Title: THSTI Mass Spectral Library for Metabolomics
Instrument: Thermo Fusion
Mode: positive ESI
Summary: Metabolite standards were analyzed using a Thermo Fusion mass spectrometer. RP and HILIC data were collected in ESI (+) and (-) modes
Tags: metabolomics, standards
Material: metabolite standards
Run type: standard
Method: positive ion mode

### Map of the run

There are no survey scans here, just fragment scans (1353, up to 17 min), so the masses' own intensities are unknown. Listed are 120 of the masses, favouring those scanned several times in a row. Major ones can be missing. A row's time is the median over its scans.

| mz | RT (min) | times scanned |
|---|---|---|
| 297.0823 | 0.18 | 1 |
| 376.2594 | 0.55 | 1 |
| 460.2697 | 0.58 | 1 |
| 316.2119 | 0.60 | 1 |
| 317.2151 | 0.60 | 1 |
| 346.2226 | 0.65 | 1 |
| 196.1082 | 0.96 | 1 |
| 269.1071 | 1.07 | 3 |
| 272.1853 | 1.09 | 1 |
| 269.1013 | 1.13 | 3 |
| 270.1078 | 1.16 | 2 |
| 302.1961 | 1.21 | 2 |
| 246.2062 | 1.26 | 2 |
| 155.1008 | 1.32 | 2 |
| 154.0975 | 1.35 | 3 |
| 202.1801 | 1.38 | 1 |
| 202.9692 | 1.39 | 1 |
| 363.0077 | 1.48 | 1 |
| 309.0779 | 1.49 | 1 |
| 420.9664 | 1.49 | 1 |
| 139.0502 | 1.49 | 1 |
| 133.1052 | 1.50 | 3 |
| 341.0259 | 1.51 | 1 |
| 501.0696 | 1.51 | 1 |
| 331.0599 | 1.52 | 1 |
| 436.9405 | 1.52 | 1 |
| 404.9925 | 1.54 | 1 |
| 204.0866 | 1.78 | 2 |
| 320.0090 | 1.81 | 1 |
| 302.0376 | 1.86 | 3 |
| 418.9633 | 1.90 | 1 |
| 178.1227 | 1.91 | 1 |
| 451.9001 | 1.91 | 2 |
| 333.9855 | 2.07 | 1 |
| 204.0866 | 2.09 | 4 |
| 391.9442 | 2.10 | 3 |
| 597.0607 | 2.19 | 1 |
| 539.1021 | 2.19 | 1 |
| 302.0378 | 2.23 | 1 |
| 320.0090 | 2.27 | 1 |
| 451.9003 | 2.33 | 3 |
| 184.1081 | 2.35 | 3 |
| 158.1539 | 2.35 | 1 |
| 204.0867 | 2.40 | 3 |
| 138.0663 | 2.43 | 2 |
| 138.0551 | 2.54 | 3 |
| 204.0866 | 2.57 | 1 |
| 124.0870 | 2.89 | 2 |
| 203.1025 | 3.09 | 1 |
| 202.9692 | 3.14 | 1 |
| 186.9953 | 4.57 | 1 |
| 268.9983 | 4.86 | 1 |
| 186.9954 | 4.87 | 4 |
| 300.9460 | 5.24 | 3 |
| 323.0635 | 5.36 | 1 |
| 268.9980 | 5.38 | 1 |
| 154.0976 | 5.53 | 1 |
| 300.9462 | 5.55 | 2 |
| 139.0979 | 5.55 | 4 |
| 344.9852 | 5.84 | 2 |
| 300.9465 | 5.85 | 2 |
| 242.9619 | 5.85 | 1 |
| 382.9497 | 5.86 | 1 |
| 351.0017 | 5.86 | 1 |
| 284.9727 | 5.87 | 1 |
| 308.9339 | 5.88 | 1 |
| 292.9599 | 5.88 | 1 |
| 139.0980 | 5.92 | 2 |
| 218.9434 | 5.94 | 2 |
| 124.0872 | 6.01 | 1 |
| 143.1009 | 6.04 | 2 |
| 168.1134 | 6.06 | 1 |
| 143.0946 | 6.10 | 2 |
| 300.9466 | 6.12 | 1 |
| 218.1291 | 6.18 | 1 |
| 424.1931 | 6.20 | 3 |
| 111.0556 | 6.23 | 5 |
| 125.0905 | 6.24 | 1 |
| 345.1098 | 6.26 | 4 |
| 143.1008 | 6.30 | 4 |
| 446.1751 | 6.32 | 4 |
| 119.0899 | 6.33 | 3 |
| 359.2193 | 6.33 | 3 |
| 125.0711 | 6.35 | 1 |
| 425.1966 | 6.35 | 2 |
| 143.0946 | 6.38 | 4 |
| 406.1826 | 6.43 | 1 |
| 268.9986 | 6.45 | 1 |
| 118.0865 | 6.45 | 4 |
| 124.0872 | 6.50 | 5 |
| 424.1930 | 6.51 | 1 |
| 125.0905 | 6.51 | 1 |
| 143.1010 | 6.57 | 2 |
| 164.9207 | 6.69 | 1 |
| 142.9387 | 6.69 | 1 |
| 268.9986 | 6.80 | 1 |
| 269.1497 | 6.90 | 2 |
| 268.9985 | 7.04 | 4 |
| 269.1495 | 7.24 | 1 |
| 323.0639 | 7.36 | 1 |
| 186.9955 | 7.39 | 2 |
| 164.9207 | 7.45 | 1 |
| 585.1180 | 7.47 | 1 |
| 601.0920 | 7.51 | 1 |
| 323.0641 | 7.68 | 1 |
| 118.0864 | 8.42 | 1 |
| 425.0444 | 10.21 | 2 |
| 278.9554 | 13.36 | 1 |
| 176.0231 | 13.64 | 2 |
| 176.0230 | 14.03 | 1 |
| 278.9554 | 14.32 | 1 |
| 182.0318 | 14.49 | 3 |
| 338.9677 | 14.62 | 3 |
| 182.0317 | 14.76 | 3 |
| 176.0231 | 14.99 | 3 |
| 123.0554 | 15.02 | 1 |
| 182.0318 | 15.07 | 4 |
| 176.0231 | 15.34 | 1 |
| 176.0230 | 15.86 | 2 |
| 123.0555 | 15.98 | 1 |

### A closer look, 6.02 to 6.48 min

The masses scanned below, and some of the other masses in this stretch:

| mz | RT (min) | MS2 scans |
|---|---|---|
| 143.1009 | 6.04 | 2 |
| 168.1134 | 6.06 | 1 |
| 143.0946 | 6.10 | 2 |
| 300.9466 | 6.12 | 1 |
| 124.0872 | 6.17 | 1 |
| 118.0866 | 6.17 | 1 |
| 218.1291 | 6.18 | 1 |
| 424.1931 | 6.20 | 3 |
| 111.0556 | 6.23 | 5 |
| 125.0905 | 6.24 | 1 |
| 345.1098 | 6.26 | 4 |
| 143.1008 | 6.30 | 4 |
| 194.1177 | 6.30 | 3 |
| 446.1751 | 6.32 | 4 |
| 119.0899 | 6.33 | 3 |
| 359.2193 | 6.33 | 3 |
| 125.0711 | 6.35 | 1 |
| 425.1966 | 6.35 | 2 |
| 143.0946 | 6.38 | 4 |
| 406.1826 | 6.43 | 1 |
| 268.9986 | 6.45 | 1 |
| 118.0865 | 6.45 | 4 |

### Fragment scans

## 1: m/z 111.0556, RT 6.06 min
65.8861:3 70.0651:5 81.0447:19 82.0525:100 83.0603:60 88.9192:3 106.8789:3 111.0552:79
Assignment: Ion C5H7N2O+, likely [M+H]+ of C5H6N2O; structure open. Confidence 0.99.
Peak formulas, by exact mass:
  m/z 81.0447 C4H5N2+ loss of CH2O
  m/z 83.0603 C4H7N2+ loss of CO
  m/z 111.0552 C5H7N2O+ precursor
Candidates for C5H6N2O [M+H]+, with the chance of each:
  0.49 Imidazole-4-acetaldehyde, O=CCc1c[nH]cn1
  0.51 something else

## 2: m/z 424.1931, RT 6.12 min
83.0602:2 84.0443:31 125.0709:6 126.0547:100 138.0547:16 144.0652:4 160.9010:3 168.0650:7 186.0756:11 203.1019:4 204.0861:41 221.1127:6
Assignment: Ion C16H30N3O10+, likely [M+H]+ of C16H29N3O10; structure open. Confidence 0.98.
Peak formulas, by exact mass:
  m/z 84.0443 C4H6NO+
  m/z 125.0709 C6H9N2O+
  m/z 126.0547 C6H8NO2+
  m/z 138.0547 C7H8NO2+
  m/z 168.0650 C8H10NO3+
  m/z 186.0756 C8H12NO4+
  m/z 204.0861 C8H14NO5+
  m/z 221.1127 C8H17N2O5+

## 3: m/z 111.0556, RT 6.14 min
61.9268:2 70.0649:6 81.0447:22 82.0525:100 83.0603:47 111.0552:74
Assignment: Ion C5H7N2O+, likely [M+H]+ of C5H6N2O; structure open. Confidence 0.99. Likely class: Azoles.
Peak formulas, by exact mass:
  m/z 81.0447 C4H5N2+ loss of CH2O
  m/z 83.0603 C4H7N2+ loss of CO
  m/z 111.0552 C5H7N2O+ precursor
Candidates for C5H6N2O [M+H]+, with the chance of each:
  0.49 Imidazole-4-acetaldehyde, O=CCc1c[nH]cn1
  0.51 something else

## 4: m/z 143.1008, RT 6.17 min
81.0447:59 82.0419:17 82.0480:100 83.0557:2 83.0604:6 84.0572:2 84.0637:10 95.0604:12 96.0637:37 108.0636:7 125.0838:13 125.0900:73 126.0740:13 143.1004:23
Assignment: The ion is C6H12N3O+. The selected precursor is its M+1 isotope peak.

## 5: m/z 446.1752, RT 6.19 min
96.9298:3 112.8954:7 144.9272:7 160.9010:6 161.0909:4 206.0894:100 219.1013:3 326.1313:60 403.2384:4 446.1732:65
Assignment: Ion C16H29N3NaO10+, likely [M+Na]+ of C16H29N3O10; structure open. This ion alone may not settle the call. Confidence 0.91.
Peak formulas, by exact mass:
  m/z 206.0894 C8H13N3NaO2+
  m/z 326.1313 C12H21N3NaO6+
  m/z 446.1732 C16H29N3NaO10+ precursor

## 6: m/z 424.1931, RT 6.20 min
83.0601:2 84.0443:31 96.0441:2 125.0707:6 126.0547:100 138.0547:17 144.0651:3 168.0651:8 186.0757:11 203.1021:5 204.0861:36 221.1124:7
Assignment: Ion C16H30N3O10+, likely [M+H]+ of C16H29N3O10; structure open. Confidence 0.98.
Peak formulas, by exact mass:
  m/z 84.0443 C4H6NO+
  m/z 125.0707 C6H9N2O+
  m/z 126.0547 C6H8NO2+
  m/z 138.0547 C7H8NO2+
  m/z 168.0651 C8H10NO3+
  m/z 186.0757 C8H12NO4+
  m/z 203.1021 C8H15N2O4+
  m/z 204.0861 C8H14NO5+
  m/z 221.1124 C8H17N2O5+

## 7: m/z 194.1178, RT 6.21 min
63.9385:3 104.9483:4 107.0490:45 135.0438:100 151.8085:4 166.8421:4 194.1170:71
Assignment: The ion is C11H16NO2+. Confidence 0.99.
Peak formulas, by exact mass:
  m/z 107.0490 C7H7O+ loss of C4H9NO
  m/z 135.0438 C8H7O2+ loss of C3H9N
  m/z 194.1170 C11H16NO2+ precursor

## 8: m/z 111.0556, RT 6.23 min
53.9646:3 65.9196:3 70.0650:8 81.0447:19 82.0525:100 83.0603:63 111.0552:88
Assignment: Ion C5H7N2O+, likely [M+H]+ of C5H6N2O; structure open. Confidence 0.99. Likely class: Azoles.
Peak formulas, by exact mass:
  m/z 81.0447 C4H5N2+ loss of CH2O
  m/z 83.0603 C4H7N2+ loss of CO
  m/z 111.0552 C5H7N2O+ precursor
Candidates for C5H6N2O [M+H]+, with the chance of each:
  0.49 Imidazole-4-acetaldehyde, O=CCc1c[nH]cn1
  0.51 something else

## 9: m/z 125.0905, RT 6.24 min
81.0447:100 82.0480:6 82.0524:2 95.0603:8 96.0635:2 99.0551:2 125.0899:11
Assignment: Ion C6H10N3+, likely [M+H]+ of C6H9N3; structure open. The selected precursor is its M+1 isotope peak. Confidence 0.88.

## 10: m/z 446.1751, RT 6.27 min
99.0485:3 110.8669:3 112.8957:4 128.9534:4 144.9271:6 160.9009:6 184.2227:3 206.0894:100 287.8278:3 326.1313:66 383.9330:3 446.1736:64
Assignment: Ion C16H29N3NaO10+, likely [M+Na]+ of C16H29N3O10; structure open. This ion alone may not settle the call. Confidence 0.91.
Peak formulas, by exact mass:
  m/z 206.0894 C8H13N3NaO2+
  m/z 326.1313 C12H21N3NaO6+
  m/z 446.1736 C16H29N3NaO10+ precursor

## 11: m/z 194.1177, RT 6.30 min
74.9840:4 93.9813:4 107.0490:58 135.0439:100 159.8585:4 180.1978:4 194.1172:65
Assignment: The ion is C11H16NO2+. Confidence 0.99.
Peak formulas, by exact mass:
  m/z 107.0490 C7H7O+ loss of C4H9NO
  m/z 135.0439 C8H7O2+ loss of C3H9N
  m/z 194.1172 C11H16NO2+ precursor

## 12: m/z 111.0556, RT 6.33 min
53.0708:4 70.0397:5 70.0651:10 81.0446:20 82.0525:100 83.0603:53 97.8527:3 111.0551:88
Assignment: Ion C5H7N2O+, likely [M+H]+ of C5H6N2O; structure open. Confidence 0.98. Likely class: Azoles.
Peak formulas, by exact mass:
  m/z 81.0446 C4H5N2+ loss of CH2O
  m/z 83.0603 C4H7N2+ loss of CO
  m/z 111.0551 C5H7N2O+ precursor
Candidates for C5H6N2O [M+H]+, with the chance of each:
  0.49 Imidazole-4-acetaldehyde, O=CCc1c[nH]cn1
  0.51 something else

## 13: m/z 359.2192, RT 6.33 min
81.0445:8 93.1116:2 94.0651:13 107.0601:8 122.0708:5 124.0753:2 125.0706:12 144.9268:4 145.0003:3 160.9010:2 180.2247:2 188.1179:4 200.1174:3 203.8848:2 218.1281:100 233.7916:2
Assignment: Fragments with one fitting formula: 125.0706 C6H9N2O+, 122.0708 C6H8N3+, 107.0601 C6H7N2+, 94.0651 C6H8N+, 81.0445 C4H5N2+. Formula candidates: C18H27N6O2+ 0.44. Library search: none.

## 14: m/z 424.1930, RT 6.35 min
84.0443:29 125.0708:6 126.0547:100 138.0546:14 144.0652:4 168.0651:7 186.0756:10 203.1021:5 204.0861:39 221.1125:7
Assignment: Ion C16H30N3O10+, likely [M+H]+ of C16H29N3O10; structure open. Confidence 0.98. Likely class: Organooxygen compounds.
Peak formulas, by exact mass:
  m/z 84.0443 C4H6NO+
  m/z 125.0708 C6H9N2O+
  m/z 126.0547 C6H8NO2+
  m/z 138.0546 C7H8NO2+
  m/z 168.0651 C8H10NO3+
  m/z 186.0756 C8H12NO4+
  m/z 203.1021 C8H15N2O4+
  m/z 204.0861 C8H14NO5+
  m/z 221.1125 C8H17N2O5+

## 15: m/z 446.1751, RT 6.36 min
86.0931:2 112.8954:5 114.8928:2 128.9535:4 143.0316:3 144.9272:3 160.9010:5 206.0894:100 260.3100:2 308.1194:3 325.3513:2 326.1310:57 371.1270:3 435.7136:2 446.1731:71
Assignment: Ion C16H29N3NaO10+, likely [M+Na]+ of C16H29N3O10; structure open. This ion alone may not settle the call. Confidence 0.91.
Peak formulas, by exact mass:
  m/z 206.0894 C8H13N3NaO2+
  m/z 446.1731 C16H29N3NaO10+ precursor

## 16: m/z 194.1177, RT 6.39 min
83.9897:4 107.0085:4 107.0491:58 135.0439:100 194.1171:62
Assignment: The ion is C11H16NO2+. Confidence 0.99.
Peak formulas, by exact mass:
  m/z 107.0491 C7H7O+ loss of C4H9NO
  m/z 135.0439 C8H7O2+ loss of C3H9N
  m/z 194.1171 C11H16NO2+ precursor

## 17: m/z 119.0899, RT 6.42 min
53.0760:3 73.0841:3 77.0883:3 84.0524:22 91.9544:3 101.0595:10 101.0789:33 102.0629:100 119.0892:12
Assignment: The ion is C5H12NO2+. The selected precursor is its M+1 isotope peak.

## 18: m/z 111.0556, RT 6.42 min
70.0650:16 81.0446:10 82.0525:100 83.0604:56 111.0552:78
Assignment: Ion C5H7N2O+, likely [M+H]+ of C5H6N2O; structure open. Confidence 0.99.
Peak formulas, by exact mass:
  m/z 81.0446 C4H5N2+ loss of CH2O
  m/z 83.0604 C4H7N2+ loss of CO
  m/z 111.0552 C5H7N2O+ precursor
Candidates for C5H6N2O [M+H]+, with the chance of each:
  0.49 Imidazole-4-acetaldehyde, O=CCc1c[nH]cn1
  0.51 something else

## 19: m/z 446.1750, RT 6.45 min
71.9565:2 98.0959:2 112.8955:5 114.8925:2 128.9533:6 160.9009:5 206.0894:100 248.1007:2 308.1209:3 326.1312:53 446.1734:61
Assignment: Ion C16H29N3NaO10+, likely [M+Na]+ of C16H29N3O10; structure open. This ion alone may not settle the call. Confidence 0.90.
Peak formulas, by exact mass:
  m/z 206.0894 C8H13N3NaO2+
  m/z 446.1734 C16H29N3NaO10+ precursor

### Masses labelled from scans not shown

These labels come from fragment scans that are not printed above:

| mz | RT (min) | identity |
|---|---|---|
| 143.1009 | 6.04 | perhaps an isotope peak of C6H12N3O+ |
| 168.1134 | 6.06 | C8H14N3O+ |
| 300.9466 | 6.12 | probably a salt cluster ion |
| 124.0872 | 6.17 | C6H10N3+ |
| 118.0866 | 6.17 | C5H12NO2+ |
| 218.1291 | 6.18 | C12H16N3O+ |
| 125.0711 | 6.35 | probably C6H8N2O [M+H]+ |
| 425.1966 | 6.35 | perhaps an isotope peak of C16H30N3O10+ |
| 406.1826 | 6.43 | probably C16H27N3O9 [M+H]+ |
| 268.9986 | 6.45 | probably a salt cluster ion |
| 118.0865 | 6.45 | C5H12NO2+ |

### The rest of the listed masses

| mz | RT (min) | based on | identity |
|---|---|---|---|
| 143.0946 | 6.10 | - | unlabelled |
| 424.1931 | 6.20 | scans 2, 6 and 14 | probably C16H29N3O10 [M+H]+ |
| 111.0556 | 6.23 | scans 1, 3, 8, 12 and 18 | probably C5H6N2O [M+H]+ |
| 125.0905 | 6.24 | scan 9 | perhaps an isotope peak of C6H10N3+ |
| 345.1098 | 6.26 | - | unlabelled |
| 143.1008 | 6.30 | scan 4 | perhaps an isotope peak of C6H12N3O+ |
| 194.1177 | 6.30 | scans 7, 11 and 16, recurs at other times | C11H16NO2+ (perhaps background, or a peak's tail) |
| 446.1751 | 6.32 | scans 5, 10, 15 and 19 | probably C16H29N3O10 [M+Na]+ |
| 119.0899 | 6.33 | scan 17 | perhaps an isotope peak of C5H12NO2+ |
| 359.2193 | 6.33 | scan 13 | unlabelled |
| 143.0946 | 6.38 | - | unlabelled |